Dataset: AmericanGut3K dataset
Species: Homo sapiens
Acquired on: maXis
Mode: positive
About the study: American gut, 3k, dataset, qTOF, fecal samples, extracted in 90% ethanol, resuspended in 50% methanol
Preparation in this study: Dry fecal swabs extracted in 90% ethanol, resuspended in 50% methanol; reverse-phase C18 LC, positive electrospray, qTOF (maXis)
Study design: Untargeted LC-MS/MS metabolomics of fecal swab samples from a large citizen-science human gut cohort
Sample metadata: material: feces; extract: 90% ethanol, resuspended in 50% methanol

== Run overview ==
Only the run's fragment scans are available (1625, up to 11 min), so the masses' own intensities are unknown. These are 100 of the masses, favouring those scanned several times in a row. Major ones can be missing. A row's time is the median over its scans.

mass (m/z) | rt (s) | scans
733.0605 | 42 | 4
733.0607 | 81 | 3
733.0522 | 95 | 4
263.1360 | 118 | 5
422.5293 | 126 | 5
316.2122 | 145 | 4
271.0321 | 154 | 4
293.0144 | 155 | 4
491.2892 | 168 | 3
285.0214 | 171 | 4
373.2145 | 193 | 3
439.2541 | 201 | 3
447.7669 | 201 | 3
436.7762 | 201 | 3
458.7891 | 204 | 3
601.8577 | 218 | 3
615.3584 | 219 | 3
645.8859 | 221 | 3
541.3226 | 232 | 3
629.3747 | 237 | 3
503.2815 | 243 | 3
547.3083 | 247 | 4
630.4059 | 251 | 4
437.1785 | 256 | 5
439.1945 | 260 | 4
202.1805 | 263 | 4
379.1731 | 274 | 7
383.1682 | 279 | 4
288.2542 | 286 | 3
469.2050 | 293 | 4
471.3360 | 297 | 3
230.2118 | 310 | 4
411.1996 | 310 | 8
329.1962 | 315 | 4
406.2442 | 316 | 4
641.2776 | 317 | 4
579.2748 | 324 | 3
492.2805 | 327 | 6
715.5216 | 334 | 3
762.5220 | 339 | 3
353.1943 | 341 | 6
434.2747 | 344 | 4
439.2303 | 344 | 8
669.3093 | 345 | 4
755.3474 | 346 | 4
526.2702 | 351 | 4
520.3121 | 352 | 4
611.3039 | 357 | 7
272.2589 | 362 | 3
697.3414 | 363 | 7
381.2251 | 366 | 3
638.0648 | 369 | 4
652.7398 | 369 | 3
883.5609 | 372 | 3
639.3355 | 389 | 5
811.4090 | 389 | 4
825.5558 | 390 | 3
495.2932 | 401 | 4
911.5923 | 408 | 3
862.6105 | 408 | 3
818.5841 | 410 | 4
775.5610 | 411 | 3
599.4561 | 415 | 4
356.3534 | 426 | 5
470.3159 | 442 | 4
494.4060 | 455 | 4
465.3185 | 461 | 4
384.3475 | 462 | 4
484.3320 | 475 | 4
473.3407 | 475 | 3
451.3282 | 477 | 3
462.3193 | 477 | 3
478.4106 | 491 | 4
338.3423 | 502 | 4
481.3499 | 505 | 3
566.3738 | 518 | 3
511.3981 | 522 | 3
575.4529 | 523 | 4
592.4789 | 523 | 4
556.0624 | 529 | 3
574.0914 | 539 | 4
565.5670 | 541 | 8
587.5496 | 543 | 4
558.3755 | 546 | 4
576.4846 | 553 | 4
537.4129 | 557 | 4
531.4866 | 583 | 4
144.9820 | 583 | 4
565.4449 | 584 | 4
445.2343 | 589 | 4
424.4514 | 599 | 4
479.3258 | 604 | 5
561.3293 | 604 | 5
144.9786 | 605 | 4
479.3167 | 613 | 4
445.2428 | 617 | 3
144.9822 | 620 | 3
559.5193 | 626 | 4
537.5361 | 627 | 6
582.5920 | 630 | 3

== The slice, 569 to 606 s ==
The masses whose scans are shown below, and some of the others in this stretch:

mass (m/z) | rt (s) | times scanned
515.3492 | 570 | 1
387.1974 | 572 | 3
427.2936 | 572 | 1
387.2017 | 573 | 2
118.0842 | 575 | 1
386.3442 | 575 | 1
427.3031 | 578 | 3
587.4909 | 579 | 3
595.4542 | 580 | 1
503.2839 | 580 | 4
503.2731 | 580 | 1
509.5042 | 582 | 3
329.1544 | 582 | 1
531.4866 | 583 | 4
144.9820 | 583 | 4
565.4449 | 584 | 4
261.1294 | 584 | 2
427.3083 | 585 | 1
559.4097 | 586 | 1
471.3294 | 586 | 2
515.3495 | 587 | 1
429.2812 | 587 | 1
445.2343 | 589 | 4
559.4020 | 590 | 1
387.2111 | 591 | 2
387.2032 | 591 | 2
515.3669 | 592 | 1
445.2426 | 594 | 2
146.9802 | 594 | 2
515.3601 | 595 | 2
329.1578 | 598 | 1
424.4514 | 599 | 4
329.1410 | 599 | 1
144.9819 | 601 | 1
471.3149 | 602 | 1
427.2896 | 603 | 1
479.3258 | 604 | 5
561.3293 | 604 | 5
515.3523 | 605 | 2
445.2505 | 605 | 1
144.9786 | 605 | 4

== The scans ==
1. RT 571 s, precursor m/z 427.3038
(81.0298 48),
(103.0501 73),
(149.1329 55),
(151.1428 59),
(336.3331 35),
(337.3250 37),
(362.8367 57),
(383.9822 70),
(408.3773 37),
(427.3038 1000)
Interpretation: Best ion formula, uncertain: C22H44NaO6+. This scan alone may not settle the call.

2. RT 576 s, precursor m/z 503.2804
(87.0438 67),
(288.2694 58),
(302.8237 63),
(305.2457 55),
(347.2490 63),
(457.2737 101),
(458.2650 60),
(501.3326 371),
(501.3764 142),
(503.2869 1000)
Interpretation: Losses from the precursor: CH2O2 to 457.2737. By mass alone: 87.0438 C4H7O2+. No confident formula. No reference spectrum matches.

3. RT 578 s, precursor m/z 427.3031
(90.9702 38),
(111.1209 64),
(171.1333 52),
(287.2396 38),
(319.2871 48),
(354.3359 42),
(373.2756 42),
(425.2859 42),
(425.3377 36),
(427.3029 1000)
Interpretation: Best ion formula, uncertain: C22H44NaO6+. This scan alone may not settle the call.

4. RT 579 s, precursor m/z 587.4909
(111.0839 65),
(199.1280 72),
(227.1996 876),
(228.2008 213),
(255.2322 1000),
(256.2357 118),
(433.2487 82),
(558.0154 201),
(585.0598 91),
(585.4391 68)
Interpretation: Best ion formula, uncertain: C34H67O7+. This scan alone may not settle the call. (p = 0.81).
Peaks:
- 227.1996: C14H27O2+
- 255.2322: C16H31O2+

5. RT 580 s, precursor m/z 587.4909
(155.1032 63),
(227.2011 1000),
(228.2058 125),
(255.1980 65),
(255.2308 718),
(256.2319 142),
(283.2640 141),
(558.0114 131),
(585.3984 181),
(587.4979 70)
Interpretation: Best ion formula, uncertain: C34H67O7+. This scan alone may not settle the call. (p = 0.85).
Peaks:
- 227.2011: C14H27O2+
- 255.2308: C16H31O2+
- 283.2640: C18H35O2+

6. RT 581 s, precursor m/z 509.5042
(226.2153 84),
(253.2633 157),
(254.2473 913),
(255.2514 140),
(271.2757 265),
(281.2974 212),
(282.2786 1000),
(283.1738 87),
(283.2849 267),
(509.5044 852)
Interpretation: Best ion formula, uncertain: C32H65N2O2+. This scan alone may not settle the call. (p = 0.78).
Ranked candidates for C32H64N2O2 [M+H]+:
- N-[2-(tetradecanoylamino)ethyl]hexadecanamide, CCCCCCCCCCCCCCCC(=O)NCCNC(=O)CCCCCCCCCCCCC, p=0.09
- N-[4-(tetradecanoylamino)butyl]tetradecanamide, CCCCCCCCCCCCCC(=O)NCCCCNC(=O)CCCCCCCCCCCCC, p=0.03
- none of these, p=0.88
Peaks:
- 226.2153: C14H28NO+
- 253.2633: C16H33N2+
- 254.2473: C16H32NO+
- 282.2786: C18H36NO+
- 509.5044: C32H65N2O2+ precursor

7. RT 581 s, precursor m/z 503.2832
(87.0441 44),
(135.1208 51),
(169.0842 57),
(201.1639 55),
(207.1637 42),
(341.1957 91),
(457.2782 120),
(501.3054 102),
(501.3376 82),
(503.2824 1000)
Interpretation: Losses from the precursor: CH2O2 to 457.2782. By mass alone: 87.0441 C4H7O2+. No confident formula. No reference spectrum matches.

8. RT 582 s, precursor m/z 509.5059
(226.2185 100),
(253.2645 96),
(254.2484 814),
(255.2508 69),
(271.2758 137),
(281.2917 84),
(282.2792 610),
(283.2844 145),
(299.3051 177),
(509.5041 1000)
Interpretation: Best ion formula, uncertain: C32H65N2O2+. This scan alone may not settle the call. (p = 0.77).
Ranked candidates for C32H64N2O2 [M+H]+:
- N-[2-(tetradecanoylamino)ethyl]hexadecanamide, CCCCCCCCCCCCCCCC(=O)NCCNC(=O)CCCCCCCCCCCCC, p=0.09
- N-[4-(tetradecanoylamino)butyl]tetradecanamide, CCCCCCCCCCCCCC(=O)NCCCCNC(=O)CCCCCCCCCCCCC, p=0.03
- none of these, p=0.88
Peaks:
- 253.2645: C16H33N2+
- 254.2484: C16H32NO+
- 282.2792: C18H36NO+
- 299.3051: C18H39N2O+
- 509.5041: C32H65N2O2+ precursor

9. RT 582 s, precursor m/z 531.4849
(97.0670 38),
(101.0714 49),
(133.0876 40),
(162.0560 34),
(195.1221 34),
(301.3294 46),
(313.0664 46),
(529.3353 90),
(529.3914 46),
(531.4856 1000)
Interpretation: Composition C32H64N2NaO2+; not identified further. Another ion of the same compound would help confirm this.

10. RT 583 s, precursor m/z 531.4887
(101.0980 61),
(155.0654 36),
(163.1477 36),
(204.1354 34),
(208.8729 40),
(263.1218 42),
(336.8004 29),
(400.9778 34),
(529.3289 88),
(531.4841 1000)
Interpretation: Best ion formula, uncertain: C32H64N2NaO2+. Another ion of the same compound would help confirm this.

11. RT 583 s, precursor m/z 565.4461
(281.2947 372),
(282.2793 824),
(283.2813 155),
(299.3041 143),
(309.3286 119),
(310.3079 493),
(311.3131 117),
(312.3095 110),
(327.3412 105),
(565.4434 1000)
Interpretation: Best ion formula, uncertain: C32H62NaO6+. Another ion of the same compound would help confirm this. Much of the strong signal is not assigned to this ion.

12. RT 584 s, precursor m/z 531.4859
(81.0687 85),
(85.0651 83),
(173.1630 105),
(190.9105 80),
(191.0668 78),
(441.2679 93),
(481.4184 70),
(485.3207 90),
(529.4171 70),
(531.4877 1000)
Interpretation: Composition C32H64N2NaO2+; not identified further. Another ion of the same compound would help confirm this.

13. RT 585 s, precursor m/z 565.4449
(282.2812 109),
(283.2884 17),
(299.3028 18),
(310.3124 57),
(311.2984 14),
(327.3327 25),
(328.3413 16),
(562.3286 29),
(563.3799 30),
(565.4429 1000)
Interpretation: Best ion formula, uncertain: C32H62NaO6+. Another ion of the same compound would help confirm this.

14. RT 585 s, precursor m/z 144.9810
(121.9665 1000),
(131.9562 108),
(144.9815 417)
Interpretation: Best ion formula, uncertain: C2H7ClO3P+. This scan alone may not settle the call. Much of the strong signal is not assigned to this ion.

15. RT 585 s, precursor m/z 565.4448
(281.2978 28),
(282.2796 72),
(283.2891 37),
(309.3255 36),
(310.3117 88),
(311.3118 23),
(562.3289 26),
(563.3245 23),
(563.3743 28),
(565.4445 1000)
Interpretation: Best ion formula, uncertain: C32H62NaO6+. Another ion of the same compound would help confirm this.

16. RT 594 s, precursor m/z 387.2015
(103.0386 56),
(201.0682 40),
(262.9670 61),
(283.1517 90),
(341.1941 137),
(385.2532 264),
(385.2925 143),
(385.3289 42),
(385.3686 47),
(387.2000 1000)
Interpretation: Losses from the precursor: CH2O2 to 341.1941. By mass alone: 103.0386 C4H7O3+. No confident formula. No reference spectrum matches.

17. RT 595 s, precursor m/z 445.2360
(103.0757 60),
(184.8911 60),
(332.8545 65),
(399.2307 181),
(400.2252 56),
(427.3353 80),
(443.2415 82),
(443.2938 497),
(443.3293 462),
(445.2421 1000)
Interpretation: Losses from the precursor: CH2O2 to 399.2307. By mass alone: 103.0757 C5H11O2+. No confident formula. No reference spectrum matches.

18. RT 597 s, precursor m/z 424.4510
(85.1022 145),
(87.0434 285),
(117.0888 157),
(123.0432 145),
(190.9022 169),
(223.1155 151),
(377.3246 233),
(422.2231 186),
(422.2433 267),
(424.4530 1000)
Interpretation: Best ion formula, uncertain: C28H58NO+. This scan alone may not settle the call. Much of the strong signal is not assigned to this ion.

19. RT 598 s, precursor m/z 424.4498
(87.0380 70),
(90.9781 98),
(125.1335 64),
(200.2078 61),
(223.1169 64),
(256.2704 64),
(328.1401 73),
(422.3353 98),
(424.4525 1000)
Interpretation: Best ion formula, uncertain: C28H58NO+. This scan alone may not settle the call.

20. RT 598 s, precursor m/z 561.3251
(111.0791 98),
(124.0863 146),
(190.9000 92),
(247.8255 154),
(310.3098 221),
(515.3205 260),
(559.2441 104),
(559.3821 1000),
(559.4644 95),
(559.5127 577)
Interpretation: Losses from the precursor: CH2O2 to 515.3205. By mass alone: 124.0863 C6H10N3+. No confident formula. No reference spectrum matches.

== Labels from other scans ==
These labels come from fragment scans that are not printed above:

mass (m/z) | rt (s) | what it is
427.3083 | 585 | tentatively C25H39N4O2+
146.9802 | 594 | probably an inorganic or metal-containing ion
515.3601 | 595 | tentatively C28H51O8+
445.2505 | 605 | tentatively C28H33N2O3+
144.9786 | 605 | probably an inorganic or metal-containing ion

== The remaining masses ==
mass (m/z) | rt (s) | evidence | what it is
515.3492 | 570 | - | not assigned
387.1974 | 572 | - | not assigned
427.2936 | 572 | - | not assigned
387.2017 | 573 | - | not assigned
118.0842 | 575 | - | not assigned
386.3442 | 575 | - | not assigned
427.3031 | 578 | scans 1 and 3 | tentatively C22H44NaO6+
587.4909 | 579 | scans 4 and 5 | tentatively C34H67O7+
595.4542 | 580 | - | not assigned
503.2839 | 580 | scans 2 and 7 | not assigned
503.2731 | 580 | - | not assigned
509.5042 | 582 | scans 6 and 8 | tentatively C32H65N2O2+
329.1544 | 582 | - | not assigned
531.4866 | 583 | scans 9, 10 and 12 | probably C32H64N2NaO2+
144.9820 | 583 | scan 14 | tentatively C2H7ClO3P+ (the spectrum may be mixed)
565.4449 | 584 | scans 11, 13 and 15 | tentatively C32H62NaO6+ (the spectrum may be mixed)
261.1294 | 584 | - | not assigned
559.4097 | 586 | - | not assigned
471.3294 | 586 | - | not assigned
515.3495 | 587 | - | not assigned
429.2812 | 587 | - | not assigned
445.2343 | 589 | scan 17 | not assigned
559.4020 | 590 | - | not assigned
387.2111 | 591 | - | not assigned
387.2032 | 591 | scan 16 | not assigned
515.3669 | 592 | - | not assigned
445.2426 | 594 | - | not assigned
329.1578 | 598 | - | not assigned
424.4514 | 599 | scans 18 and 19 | tentatively C28H58NO+ (the spectrum may be mixed)
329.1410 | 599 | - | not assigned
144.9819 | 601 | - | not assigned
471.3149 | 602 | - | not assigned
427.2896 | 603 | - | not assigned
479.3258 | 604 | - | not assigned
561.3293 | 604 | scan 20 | not assigned
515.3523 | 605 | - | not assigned